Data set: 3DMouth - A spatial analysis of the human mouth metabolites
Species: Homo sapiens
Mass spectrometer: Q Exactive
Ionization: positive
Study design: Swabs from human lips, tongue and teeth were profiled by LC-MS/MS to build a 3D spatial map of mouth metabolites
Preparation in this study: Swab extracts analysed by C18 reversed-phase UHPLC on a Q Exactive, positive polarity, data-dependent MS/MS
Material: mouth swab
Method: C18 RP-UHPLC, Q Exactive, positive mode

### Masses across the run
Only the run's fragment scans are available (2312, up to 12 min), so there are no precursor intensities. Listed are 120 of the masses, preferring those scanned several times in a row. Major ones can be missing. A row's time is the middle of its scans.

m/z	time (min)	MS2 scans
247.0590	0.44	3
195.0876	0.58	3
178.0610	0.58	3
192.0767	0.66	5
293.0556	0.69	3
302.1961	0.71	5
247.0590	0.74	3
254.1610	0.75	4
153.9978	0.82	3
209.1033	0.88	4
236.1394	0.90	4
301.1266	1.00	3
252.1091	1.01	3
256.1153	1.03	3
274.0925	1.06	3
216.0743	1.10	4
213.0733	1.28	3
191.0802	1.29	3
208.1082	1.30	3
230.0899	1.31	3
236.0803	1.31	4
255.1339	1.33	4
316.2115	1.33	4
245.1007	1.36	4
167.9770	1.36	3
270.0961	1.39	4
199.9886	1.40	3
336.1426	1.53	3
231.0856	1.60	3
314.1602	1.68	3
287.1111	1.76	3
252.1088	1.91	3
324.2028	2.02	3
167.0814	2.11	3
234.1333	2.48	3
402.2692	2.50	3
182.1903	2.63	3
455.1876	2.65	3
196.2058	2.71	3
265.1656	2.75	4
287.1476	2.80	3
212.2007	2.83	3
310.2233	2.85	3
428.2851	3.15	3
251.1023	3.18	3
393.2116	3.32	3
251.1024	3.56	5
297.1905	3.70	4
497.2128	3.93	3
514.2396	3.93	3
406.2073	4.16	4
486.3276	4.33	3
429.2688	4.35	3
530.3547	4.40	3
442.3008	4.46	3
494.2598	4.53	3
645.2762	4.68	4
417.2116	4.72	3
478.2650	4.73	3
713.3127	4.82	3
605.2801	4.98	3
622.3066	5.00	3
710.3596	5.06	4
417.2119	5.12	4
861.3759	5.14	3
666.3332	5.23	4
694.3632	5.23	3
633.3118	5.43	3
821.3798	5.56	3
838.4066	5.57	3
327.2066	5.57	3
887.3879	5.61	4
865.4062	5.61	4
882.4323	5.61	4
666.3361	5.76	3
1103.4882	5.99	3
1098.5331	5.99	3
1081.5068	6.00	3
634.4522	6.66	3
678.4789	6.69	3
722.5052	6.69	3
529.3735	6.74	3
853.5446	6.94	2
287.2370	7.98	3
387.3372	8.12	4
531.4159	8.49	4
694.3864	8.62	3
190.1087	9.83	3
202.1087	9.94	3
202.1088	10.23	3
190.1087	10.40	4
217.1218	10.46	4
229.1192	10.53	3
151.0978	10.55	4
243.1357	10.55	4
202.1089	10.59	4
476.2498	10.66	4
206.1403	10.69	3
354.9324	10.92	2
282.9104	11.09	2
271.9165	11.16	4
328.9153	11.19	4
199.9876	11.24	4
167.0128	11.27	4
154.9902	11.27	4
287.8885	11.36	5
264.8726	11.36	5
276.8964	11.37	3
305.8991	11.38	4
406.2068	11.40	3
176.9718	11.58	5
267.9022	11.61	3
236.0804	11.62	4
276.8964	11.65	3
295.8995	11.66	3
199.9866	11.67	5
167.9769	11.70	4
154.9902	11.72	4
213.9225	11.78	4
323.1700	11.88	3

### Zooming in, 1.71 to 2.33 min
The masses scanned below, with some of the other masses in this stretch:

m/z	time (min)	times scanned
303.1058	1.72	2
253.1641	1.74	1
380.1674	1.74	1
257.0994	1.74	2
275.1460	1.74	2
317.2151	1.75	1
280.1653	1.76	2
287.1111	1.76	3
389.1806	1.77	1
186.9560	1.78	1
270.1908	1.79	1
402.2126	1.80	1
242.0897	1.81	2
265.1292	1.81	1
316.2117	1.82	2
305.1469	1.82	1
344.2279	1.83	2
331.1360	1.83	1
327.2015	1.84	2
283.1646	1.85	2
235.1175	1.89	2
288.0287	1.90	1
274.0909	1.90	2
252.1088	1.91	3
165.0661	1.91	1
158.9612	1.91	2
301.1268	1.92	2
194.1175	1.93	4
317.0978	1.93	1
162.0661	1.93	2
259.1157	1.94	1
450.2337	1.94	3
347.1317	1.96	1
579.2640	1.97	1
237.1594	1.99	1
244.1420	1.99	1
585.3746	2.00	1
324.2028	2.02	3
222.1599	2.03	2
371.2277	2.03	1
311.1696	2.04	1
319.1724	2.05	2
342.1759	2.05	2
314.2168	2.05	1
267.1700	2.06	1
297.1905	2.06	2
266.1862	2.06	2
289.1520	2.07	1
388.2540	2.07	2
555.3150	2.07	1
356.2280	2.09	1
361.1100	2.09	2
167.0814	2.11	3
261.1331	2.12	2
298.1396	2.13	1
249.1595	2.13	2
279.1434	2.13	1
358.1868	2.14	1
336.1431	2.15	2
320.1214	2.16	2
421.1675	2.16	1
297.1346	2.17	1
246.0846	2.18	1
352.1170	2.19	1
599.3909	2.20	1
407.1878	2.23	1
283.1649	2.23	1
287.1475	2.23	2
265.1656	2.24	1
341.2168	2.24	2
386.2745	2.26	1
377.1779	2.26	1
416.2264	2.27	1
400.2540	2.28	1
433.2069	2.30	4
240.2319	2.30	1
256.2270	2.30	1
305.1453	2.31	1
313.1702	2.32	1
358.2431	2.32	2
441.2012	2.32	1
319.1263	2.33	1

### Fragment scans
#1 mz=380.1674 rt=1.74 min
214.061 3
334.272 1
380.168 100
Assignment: C18H23N5NaO3+; most likely C18H23N5O3 as [M+Na]+. No structure assigned. Another ion of the same compound would help confirm this.

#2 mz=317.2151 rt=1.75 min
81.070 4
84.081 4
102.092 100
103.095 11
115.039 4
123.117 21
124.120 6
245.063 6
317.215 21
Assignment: C16H30NO5+; most likely C16H29NO5 as [M+H]+. No structure assigned. The selected precursor is its M+1 isotope peak.

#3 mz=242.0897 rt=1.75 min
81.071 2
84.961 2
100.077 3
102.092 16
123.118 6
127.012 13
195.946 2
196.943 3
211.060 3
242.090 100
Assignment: Ion formula C11H13N3NaO2+; adduct and structure open. Another ion of the same compound would help confirm this.

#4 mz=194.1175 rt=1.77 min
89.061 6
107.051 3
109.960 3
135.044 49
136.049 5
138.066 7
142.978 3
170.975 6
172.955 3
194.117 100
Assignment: Ion formula C11H16NO2+; adduct and structure open.
Peaks: 107.051 = C7H7O+ loss of C4H9NO | 135.044 = C8H7O2+ loss of C3H9N | 194.117 = C11H16NO2+ precursor

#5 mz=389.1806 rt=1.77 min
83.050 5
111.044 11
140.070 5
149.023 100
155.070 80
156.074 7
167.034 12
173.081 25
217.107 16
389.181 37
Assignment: [M+H]+ of C18H28O9; best candidate, uncertain: 1,4,7,14,17-pentaoxacyclotricosane-8,13,18,23-tetrone, O=C1CCCCC(=O)OCCOC(=O)CCCCC(=O)OCCOCCO1.
Peaks: 83.050 = C5H7O+ | 111.044 = C6H7O2+ | 149.023 = C8H5O3+ | 167.034 = C8H7O4+ | 173.081 = C8H13O4+ | 217.107 = C10H17O5+ loss of C8H12O4 | 389.181 = C18H29O9+ precursor
Structure candidates for C18H28O9 [M+H]+, most likely first: 1,4,7,14,17-pentaoxacyclotricosane-8,13,18,23-tetrone, O=C1CCCCC(=O)OCCOC(=O)CCCCC(=O)OCCOCCO1: 0.64 | none of these: 0.36

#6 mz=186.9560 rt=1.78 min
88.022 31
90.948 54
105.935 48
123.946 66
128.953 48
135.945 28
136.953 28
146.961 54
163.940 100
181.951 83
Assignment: Reads as inorganic or metal-containing ion.

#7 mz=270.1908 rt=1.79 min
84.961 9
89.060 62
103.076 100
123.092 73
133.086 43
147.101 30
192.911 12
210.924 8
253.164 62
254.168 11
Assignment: 2,5,8,11,14-Pentaoxahexadecan-16-ol, COCCOCCOCCOCCOCCO; C11H24O6, [M+NH4]+. No standard was run.
Peaks: 89.060 = C4H9O2+ | 103.076 = C5H11O2+ (piece *CCOCCOC) | 147.101 = C7H15O3+ (piece *CCOCCOCCOC) | 253.164 = C11H25O6+ loss of NH3
Structure candidates for C11H24O6 [M+NH4]+, most likely first: 2,5,8,11,14-Pentaoxahexadecan-16-ol, COCCOCCOCCOCCOCCO: 0.90 | none of these: 0.10

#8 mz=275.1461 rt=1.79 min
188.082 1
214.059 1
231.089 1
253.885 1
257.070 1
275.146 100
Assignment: Comes out with scan 7, and together they fit one molecule, C11H24O6, as [M+NH4]+ there and [M+Na]+ here. That would make the ion C11H24NaO6+.

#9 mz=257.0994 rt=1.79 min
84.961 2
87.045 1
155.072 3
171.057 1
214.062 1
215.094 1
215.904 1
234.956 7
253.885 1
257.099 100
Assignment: Ion formula C10H18NaO6+; adduct and structure open. Another ion of the same compound would help confirm this.

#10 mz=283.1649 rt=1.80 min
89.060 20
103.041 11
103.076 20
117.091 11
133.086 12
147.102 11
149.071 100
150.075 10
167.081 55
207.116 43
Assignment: Tentative composition C14H23N2O4+.
Peaks: 103.041 = C4H7O3+ loss of C10H16N2O | 103.076 = C5H11O2+ loss of C9H12N2O2 | 117.091 = C6H13O2+ loss of C8H10N2O2 | 147.102 = C7H15O3+ loss of C7H8N2O | 149.071 = C8H9N2O+ loss of C6H14O3 | 167.081 = C8H11N2O2+ loss of C6H12O2

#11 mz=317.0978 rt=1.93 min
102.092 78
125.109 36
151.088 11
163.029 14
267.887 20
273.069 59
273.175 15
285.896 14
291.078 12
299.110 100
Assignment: By mass alone: 125.109 C7H13N2+. Formula: undetermined. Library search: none.

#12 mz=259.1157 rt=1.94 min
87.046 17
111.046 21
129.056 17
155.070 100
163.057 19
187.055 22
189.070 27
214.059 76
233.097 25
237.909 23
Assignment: Neutral losses: C2H7N to 214.059. By mass alone: 87.046 C4H7O2+. Formula: undetermined. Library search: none.

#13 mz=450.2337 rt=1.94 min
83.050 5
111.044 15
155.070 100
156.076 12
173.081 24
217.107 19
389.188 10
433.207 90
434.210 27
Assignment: Likely 1,4,7,14,17,20-hexaoxacyclohexacosane-8,13,21,26-tetrone, O=C1CCCCC(=O)OCCOCCOC(=O)CCCCC(=O)OCCOCCO1 (C20H32O10, [M+NH4]+).
Peaks: 83.050 = C5H7O+ | 111.044 = C6H7O2+ | 173.081 = C8H13O4+ | 217.107 = C10H17O5+ | 433.207 = C20H33O10+ loss of NH3
Structure candidates for C20H32O10 [M+NH4]+, most likely first: 1,4,7,14,17,20-hexaoxacyclohexacosane-8,13,21,26-tetrone, O=C1CCCCC(=O)OCCOCCOC(=O)CCCCC(=O)OCCOCCO1: 0.74 | none of these: 0.26

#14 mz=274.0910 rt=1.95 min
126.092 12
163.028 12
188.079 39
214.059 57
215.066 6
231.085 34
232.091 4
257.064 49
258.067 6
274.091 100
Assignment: Tentative composition C10H13N5NaO3+.
Peaks: 126.092 = C7H12NO+ loss of C3HN4NaO2 | 214.059 = C9H9N3NaO2+ loss of CH4N2O | 231.085 = C9H12N4NaO2+ loss of HNCO | 257.064 = C10H10N4NaO3+ loss of NH3 | 274.091 = C10H13N5NaO3+ precursor

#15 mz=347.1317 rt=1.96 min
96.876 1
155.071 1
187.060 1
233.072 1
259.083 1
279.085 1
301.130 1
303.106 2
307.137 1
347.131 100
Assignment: C13H24NaO9+; most likely C13H24O9 as [M+Na]+. No structure assigned. Another ion of the same compound would help confirm this.
Peaks: 259.083 = C11H15O7+ | 347.131 = C13H24NaO9+ precursor

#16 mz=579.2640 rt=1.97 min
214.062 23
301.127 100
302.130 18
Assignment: Tentative composition C24H44NaO14+. Another ion of the same compound would help confirm this.

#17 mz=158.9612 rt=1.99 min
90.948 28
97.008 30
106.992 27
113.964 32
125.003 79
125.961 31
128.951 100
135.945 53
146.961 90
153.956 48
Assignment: Reads as inorganic or metal-containing ion.

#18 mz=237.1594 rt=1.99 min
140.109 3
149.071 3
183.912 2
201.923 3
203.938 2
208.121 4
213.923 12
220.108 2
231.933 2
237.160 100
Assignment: Tentative composition C13H21N2O2+. This scan alone may not settle the call.

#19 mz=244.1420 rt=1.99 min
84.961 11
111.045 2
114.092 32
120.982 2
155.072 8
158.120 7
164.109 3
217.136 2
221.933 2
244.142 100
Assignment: C12H19N3NaO+; most likely C12H19N3O as [M+Na]+. No structure assigned. Another ion of the same compound would help confirm this.
Peaks: 114.092 = C6H12NO+ loss of C6H7N2Na | 164.109 = C10H14NO+ loss of C2H5N2Na | 244.142 = C12H19N3NaO+ precursor

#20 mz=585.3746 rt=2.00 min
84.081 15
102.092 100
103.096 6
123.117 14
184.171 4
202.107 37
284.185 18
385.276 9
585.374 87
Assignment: Tentative composition C30H53N2O9+.
Peaks: 84.081 = C5H10N+ | 102.092 = C5H12NO+ | 123.117 = C9H15+ | 184.171 = C11H22NO+ | 202.107 = C9H16NO4+ | 284.185 = C15H26NO4+ | 585.374 = C30H53N2O9+ precursor
Structure candidates for C30H52N2O9 [M+H]+, most likely first: CC1(C)CC(OC(=O)CCC(=O)OC2CC(C)(C)N(CCOC(=O)CCC(=O)O)C(C)(C)C2)CC(C)(C)N1CCO (in silico): 0.10 | none of these: 0.90

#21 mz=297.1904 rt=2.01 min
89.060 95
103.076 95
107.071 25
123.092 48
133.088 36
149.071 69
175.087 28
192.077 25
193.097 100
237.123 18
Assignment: Ion formula C13H29O7+; adduct and structure open. Some main peaks are unassigned, so the spectrum may be mixed.

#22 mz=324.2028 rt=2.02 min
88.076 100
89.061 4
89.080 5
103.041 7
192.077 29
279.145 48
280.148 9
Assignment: Ion formula C14H30NO7+; adduct and structure open. This scan alone may not settle the call.
Peaks: 89.061 = C4H9O2+ | 103.041 = C4H7O3+ | 279.145 = C12H23O7+ loss of C2H7N

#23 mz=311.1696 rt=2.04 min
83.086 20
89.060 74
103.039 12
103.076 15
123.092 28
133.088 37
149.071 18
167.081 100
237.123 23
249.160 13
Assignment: Tentative composition C13H27O8+. Some main peaks are unassigned, so the spectrum may be mixed.

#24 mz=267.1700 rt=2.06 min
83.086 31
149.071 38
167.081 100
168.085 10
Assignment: Tentative composition C14H23N2O3+.
Peaks: 83.086 = C6H11+ loss of C8H12N2O3 | 149.071 = C8H9N2O+ loss of C6H14O2 | 167.081 = C8H11N2O2+ loss of C6H12O

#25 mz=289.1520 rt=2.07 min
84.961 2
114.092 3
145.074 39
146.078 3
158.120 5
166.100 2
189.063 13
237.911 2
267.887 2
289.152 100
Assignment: Tentative composition C14H22N2NaO3+.
Peaks: 114.092 = C6H12NO+ loss of C8H10NNaO2 | 145.074 = C7H10N2Na+ loss of C7H12O3 | 158.120 = C8H16NO2+ loss of C6H6NNaO | 189.063 = C8H10N2NaO2+ loss of C6H12O | 289.152 = C14H22N2NaO3+ precursor

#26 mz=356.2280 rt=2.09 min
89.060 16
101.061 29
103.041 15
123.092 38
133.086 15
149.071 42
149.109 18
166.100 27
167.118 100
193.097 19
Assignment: Tentative composition C15H34NO8+. The call may need more than this one scan. Some main peaks are unassigned, so the spectrum may be mixed.

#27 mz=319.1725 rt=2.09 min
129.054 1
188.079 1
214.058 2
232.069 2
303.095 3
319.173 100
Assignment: Ion formula C13H28NaO7+; adduct and structure open. Another ion of the same compound would help confirm this.

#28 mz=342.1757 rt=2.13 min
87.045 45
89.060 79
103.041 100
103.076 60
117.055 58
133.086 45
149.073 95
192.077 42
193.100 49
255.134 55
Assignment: Tentative composition C13H28NO9+. This scan alone may not settle the call.
Peaks: 87.045 = C4H7O2+ | 89.060 = C4H9O2+ | 103.041 = C4H7O3+ | 103.076 = C5H11O2+ | 117.055 = C5H9O3+

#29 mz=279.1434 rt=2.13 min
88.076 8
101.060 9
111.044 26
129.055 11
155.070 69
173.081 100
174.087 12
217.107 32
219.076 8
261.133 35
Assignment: Tentatively O=C(CCCCC(=O)OCCOCCO)OCCO or a related isomer (C12H22O7, [M+H]+). Likely class: Fatty Acyls.
Peaks: 101.060 = C5H9O2+ loss of C7H14O5 | 111.044 = C6H7O2+ | 129.055 = C6H9O3+ loss of C6H14O4 | 173.081 = C8H13O4+ loss of C4H10O3 | 217.107 = C10H17O5+ loss of C2H6O2 | 261.133 = C12H21O6+ loss of H2O
Structure candidates for C12H22O7 [M+H]+, most likely first: O=C(CCCCC(=O)OCCOCCO)OCCO: 0.27 | 6-[2-[2-(2-hydroxyethoxy)ethoxy]ethoxy]-6-oxohexanoic acid, O=C(O)CCCCC(=O)OCCOCCOCCO: 0.03 | none of these: 0.70

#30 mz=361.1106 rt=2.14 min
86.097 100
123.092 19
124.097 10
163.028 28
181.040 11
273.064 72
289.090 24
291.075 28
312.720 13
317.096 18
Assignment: By mass alone: 123.092 C7H11N2+, 86.097 C5H12N+. Formula: undetermined. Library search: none.

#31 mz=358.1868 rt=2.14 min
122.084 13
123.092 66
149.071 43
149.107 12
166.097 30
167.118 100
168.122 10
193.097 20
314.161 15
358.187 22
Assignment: C18H24N5O3+; most likely C18H23N5O3 as [M+H]+. No structure assigned.
Peaks: 123.092 = C7H11N2+ | 149.071 = C8H9N2O+ | 149.107 = C9H13N2+ | 166.097 = C8H12N3O+ loss of C10H12N2O2 | 167.118 = C9H15N2O+ loss of C9H9N3O2 | 193.097 = C10H13N2O2+ loss of C8H11N3O | 314.161 = C16H20N5O2+ loss of C2H4O | 358.187 = C18H24N5O3+ precursor

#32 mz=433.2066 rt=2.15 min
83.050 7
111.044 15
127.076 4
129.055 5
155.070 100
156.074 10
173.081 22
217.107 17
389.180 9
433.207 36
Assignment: [M+H]+ of C20H32O10; best candidate, uncertain: 1,4,7,14,17,20-hexaoxacyclohexacosane-8,13,21,26-tetrone, O=C1CCCCC(=O)OCCOCCOC(=O)CCCCC(=O)OCCOCCO1. Likely class: Carboxylic acids and derivatives.
Peaks: 83.050 = C5H7O+ | 111.044 = C6H7O2+ | 127.076 = C7H11O2+ | 129.055 = C6H9O3+ | 173.081 = C8H13O4+ | 217.107 = C10H17O5+ | 389.180 = C18H29O9+ loss of C2H4O | 433.207 = C20H33O10+ precursor
Structure candidates for C20H32O10 [M+H]+, most likely first: 1,4,7,14,17,20-hexaoxacyclohexacosane-8,13,21,26-tetrone, O=C1CCCCC(=O)OCCOCCOC(=O)CCCCC(=O)OCCOCCO1: 0.67 | none of these: 0.33

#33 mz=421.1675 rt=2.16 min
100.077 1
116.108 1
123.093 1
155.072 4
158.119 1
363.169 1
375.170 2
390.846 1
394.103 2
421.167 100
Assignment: By mass alone: 158.119 C8H16NO2+, 123.093 C7H11N2+. Formula: undetermined. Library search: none.

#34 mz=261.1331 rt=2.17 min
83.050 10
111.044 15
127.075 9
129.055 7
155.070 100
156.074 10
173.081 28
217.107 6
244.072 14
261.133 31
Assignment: Tentative composition C12H21O6+.
Peaks: 83.050 = C5H7O+ loss of C7H14O5 | 111.044 = C6H7O2+ loss of C6H14O4 | 127.075 = C7H11O2+ loss of C5H10O4 | 129.055 = C6H9O3+ loss of C6H12O3 | 173.081 = C8H13O4+ loss of C4H8O2 | 217.107 = C10H17O5+ loss of C2H4O | 261.133 = C12H21O6+ precursor
Structure candidates for C12H20O6 [M+H]+, most likely first: 1,4,7,10-tetraoxacyclohexadecane-11,16-dione, O=C1CCCCC(=O)OCCOCCOCCO1: 0.48 | none of these: 0.52

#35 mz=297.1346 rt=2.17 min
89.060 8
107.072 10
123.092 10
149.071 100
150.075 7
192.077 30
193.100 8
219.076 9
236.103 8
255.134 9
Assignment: Tentative composition C16H17N4O2+. Another ion of the same compound would help confirm this.
Peaks: 123.092 = C7H11N2+ loss of C9H6N2O2 | 149.071 = C8H9N2O+ loss of C8H8N2O | 192.077 = C9H10N3O2+ loss of C7H7N

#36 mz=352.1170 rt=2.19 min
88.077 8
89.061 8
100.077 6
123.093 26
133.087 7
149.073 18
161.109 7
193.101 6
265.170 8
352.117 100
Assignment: By mass alone: 123.093 C7H11N2+, 89.061 C4H9O2+, 88.077 C4H10NO+. Tentative formulas, best first: C12H22N3O7S+, score 0.21; C13H23NO8P+, score 0.10. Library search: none.

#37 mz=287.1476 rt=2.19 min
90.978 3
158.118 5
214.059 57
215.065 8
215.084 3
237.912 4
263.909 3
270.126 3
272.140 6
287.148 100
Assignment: Tentative composition C13H20N4NaO2+. Another ion of the same compound would help confirm this.
Peaks: 90.978 = C3NaO2+ loss of C10H20N4 | 158.118 = C8H16NO2+ loss of C5H4N3Na | 214.059 = C9H9N3NaO2+ loss of C4H11N | 287.148 = C13H20N4NaO2+ precursor

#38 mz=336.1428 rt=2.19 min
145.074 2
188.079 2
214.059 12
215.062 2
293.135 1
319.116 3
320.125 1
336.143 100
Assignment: C16H19N5NaO2+; most likely C16H19N5O2 as [M+Na]+. No structure assigned.
Peaks: 188.079 = C8H11N3NaO+ loss of C8H8N2O | 214.059 = C9H9N3NaO2+ loss of C7H10N2 | 293.135 = C15H18N4NaO+ loss of HNCO | 319.116 = C16H16N4NaO2+ loss of NH3 | 336.143 = C16H19N5NaO2+ precursor

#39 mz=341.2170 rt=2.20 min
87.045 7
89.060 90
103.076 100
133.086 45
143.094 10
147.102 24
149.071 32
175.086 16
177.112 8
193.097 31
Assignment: C15H33O8+; most likely C15H32O8 as [M+H]+. No structure assigned. Likely class: Organooxygen compounds.
Peaks: 87.045 = C4H7O2+ | 89.060 = C4H9O2+ | 103.076 = C5H11O2+ | 147.102 = C7H15O3+ loss of C8H18O5 | 177.112 = C8H17O4+ loss of C7H16O4
Structure candidates for C15H32O8 [M+H]+, most likely first: COCCOCCOCCOCCOCCOCCOCCO: 0.27 | none of these: 0.73

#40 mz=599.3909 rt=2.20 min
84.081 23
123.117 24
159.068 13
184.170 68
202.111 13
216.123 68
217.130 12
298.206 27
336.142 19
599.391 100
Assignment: Tentative composition C31H55N2O9+.
Peaks: 84.081 = C5H10N+ | 123.117 = C9H15+ | 184.170 = C11H22NO+ | 216.123 = C10H18NO4+ | 599.391 = C31H55N2O9+ precursor

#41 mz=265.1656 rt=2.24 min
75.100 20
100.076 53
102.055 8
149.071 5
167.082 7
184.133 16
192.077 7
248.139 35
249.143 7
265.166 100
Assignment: C13H21N4O2+; most likely C13H20N4O2 as [M+H]+. No structure assigned. Likely class: Benzene and substituted derivatives.
Peaks: 100.076 = C5H10NO+ loss of C8H11N3O | 102.055 = C4H8NO2+ loss of C9H13N3 | 149.071 = C8H9N2O+ loss of C5H12N2O | 167.082 = C8H11N2O2+ loss of C5H10N2 | 184.133 = C10H18NO2+ loss of C3H3N3 | 192.077 = C9H10N3O2+ loss of C4H11N | 248.139 = C13H18N3O2+ loss of NH3 | 265.166 = C13H21N4O2+ precursor

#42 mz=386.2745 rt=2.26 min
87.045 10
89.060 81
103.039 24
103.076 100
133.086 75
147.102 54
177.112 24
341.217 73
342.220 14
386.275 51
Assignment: Tentative composition C17H40NO8+.
Peaks: 87.045 = C4H7O2+ | 89.060 = C4H9O2+ | 103.039 = C4H7O3+ | 103.076 = C5H11O2+ | 147.102 = C7H15O3+ | 177.112 = C8H17O4+ | 341.217 = C15H33O8+ loss of C2H7N | 386.275 = C17H40NO8+ precursor

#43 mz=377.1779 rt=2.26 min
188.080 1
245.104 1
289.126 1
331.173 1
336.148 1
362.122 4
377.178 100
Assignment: Ion formula C15H30NaO9+; adduct and structure open. Another ion of the same compound would help confirm this.

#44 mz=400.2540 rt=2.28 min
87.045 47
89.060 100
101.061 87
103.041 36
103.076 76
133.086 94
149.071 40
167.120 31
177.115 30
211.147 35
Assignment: Tentative composition C17H38NO9+. This scan alone may not settle the call.
Peaks: 87.045 = C4H7O2+ | 89.060 = C4H9O2+ | 101.061 = C5H9O2+ | 103.041 = C4H7O3+ | 103.076 = C5H11O2+ | 211.147 = C16H19+

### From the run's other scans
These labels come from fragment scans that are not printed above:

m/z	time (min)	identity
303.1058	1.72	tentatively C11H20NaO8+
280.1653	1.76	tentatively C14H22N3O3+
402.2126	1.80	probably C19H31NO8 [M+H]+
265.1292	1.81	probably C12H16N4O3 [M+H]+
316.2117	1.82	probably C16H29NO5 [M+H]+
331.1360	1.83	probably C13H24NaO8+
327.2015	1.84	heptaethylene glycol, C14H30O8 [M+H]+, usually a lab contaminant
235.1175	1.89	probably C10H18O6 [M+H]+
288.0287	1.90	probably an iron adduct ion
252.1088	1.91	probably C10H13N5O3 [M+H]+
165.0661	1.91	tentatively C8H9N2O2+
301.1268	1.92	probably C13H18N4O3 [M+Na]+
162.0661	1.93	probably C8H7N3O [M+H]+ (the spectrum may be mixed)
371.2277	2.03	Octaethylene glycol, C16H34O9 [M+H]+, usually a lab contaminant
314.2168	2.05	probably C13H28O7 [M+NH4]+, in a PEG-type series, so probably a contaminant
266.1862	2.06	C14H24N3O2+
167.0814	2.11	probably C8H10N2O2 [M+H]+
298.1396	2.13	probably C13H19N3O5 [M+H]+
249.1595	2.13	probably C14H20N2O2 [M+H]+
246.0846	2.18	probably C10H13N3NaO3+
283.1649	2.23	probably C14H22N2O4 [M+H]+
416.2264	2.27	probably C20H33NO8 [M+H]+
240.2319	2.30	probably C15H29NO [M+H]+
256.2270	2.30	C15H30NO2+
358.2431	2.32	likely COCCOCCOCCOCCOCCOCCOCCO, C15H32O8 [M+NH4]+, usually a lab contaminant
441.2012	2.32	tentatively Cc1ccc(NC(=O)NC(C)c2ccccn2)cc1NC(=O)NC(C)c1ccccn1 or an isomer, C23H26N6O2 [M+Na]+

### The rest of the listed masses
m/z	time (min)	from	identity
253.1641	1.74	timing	probably [M+H]+ of the molecule that gives 270.1908 (2,5,8,11,14-Pentaoxahexadecan-16-ol), usually a lab contaminant
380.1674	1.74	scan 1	probably C18H23N5O3 [M+Na]+
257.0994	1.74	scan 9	probably C10H18NaO6+
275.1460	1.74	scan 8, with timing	probably [M+Na]+ of the molecule that gives 270.1908 (2,5,8,11,14-Pentaoxahexadecan-16-ol), usually a lab contaminant
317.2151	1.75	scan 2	perhaps an isotope peak of C16H30NO5+
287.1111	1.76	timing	probably [M+Na]+ of the molecule that gives 265.1292 (C12H16N4O3)
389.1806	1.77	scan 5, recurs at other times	tentatively 1,4,7,14,17-pentaoxacyclotricosane-8,13,18,23-tetrone, C18H28O9 [M+H]+, usually a lab contaminant (perhaps background, or a peak's tail)
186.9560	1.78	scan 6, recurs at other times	probably an inorganic or metal-containing ion (perhaps background, or a peak's tail)
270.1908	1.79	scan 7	2,5,8,11,14-Pentaoxahexadecan-16-ol, C11H24O6 [M+NH4]+, usually a lab contaminant
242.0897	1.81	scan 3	probably C11H13N3NaO2+
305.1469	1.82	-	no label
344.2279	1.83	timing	probably [M+NH4]+ of the molecule that gives 327.2015 (heptaethylene glycol), usually a lab contaminant
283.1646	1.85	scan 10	tentatively C14H23N2O4+
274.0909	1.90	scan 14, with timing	probably [M+Na]+ of the molecule that gives 252.1088 (C10H13N5O3)
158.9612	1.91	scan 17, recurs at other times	probably an inorganic or metal-containing ion (perhaps background, or a peak's tail)
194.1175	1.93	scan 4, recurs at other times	C11H16NO2+ (perhaps background, or a peak's tail)
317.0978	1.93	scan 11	no label
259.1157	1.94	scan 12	no label
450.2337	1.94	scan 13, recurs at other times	likely 1,4,7,14,17,20-hexaoxacyclohexacosane-8,13,21,26-tetrone, C20H32O10 [M+NH4]+, usually a lab contaminant (perhaps background, or a peak's tail)
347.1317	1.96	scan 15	probably C13H24O9 [M+Na]+
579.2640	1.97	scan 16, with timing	tentatively C24H44NaO14+, though it may just be [2M+Na]+ of the molecule that gives 301.1268 (C13H18N4O3)
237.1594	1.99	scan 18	tentatively C13H21N2O2+
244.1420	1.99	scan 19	probably C12H19N3O [M+Na]+
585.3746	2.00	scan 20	tentatively C30H53N2O9+
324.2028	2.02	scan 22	probably C14H30NO7+
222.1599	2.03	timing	probably [M+H]+ of the molecule that gives 244.1420 (C12H19N3O)
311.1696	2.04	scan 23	tentatively C13H27O8+ (the spectrum may be mixed)
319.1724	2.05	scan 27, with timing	probably [M+Na]+ of the molecule that gives 314.2168 (C13H28O7), in a PEG-type series, so probably a contaminant
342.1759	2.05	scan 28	tentatively C13H28NO9+
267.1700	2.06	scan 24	tentatively C14H23N2O3+
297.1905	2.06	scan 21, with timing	probably [M+H]+ of the molecule that gives 314.2168 (C13H28O7), in a PEG-type series, so probably a contaminant
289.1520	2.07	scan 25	tentatively C14H22N2NaO3+
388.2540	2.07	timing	probably [M+NH4]+ of the molecule that gives 371.2277 (Octaethylene glycol), usually a lab contaminant
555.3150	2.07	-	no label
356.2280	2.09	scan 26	tentatively C15H34NO8+ (the spectrum may be mixed)
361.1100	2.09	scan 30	no label
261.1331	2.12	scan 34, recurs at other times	tentatively C12H21O6+ (perhaps background, or a peak's tail)
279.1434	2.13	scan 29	tentatively O=C(CCCCC(=O)OCCOCCO)OCCO or an isomer, C12H22O7 [M+H]+, usually a lab contaminant
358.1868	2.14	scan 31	probably C18H23N5O3 [M+H]+
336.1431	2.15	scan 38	probably C16H19N5O2 [M+Na]+
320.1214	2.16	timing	probably [M+Na]+ of the molecule that gives 298.1396 (C13H19N3O5)
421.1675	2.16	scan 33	no label
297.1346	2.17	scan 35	tentatively C16H17N4O2+
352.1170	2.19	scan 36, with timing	probably [M+K]+ of the molecule that gives 336.1431 (C16H19N5O2)
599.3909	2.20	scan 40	tentatively C31H55N2O9+
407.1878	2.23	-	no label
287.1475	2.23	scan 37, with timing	probably [M+Na]+ of the molecule that gives 265.1656 (C13H20N4O2)
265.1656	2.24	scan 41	probably C13H20N4O2 [M+H]+
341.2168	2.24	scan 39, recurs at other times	probably C15H32O8 [M+H]+ (perhaps background, or a peak's tail)
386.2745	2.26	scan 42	tentatively C17H40NO8+, in a PEG-type series, so probably a contaminant
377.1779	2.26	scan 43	probably C15H30NaO9+
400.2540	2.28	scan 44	tentatively C17H38NO9+
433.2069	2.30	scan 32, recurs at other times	tentatively 1,4,7,14,17,20-hexaoxacyclohexacosane-8,13,21,26-tetrone, C20H32O10 [M+H]+, usually a lab contaminant (perhaps background, or a peak's tail)
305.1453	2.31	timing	probably [M+Na]+ of the molecule that gives 283.1649 (C14H22N2O4)
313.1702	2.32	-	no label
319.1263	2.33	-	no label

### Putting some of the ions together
- At 1.79 min, 3 masses probably come from one molecule, 2,5,8,11,14-Pentaoxahexadecan-16-ol (C11H24O6), usually a lab contaminant: 270.1908 [M+NH4]+, 253.1641 [M+H]+ and 275.1460 [M+Na]+.
- At 1.81 min, 2 masses probably come from one molecule, C12H16N4O3: 265.1292 [M+H]+ and 287.1111 [M+Na]+.
- At 1.84 min, 2 masses probably come from one molecule, heptaethylene glycol (C14H30O8), usually a lab contaminant: 327.2015 [M+H]+ and 344.2279 [M+NH4]+.
- At 1.91 min, 2 masses probably come from one molecule, C10H13N5O3: 252.1088 [M+H]+ and 274.0909 [M+Na]+.
- At 1.99 min, 2 masses probably come from one molecule, C12H19N3O: 244.1420 [M+Na]+ and 222.1599 [M+H]+.
- At 2.03 min, 2 masses probably come from one molecule, Octaethylene glycol (C16H34O9), usually a lab contaminant: 371.2277 [M+H]+ and 388.2540 [M+NH4]+.
- At 2.05 min, 3 masses probably come from one molecule, C13H28O7, in a PEG-type series, so probably a contaminant: 314.2168 [M+NH4]+, 297.1905 [M+H]+ and 319.1724 [M+Na]+.
- At 2.13 min, 2 masses probably come from one molecule, C13H19N3O5: 298.1396 [M+H]+ and 320.1214 [M+Na]+.
- At 2.15 min, 2 masses probably come from one molecule, C16H19N5O2: 336.1431 [M+Na]+ and 352.1170 [M+K]+.
- At 2.23 min, 2 masses probably come from one molecule, C14H22N2O4: 283.1649 [M+H]+ and 305.1453 [M+Na]+.
- At 2.24 min, 2 masses probably come from one molecule, C13H20N4O2: 265.1656 [M+H]+ and 287.1475 [M+Na]+.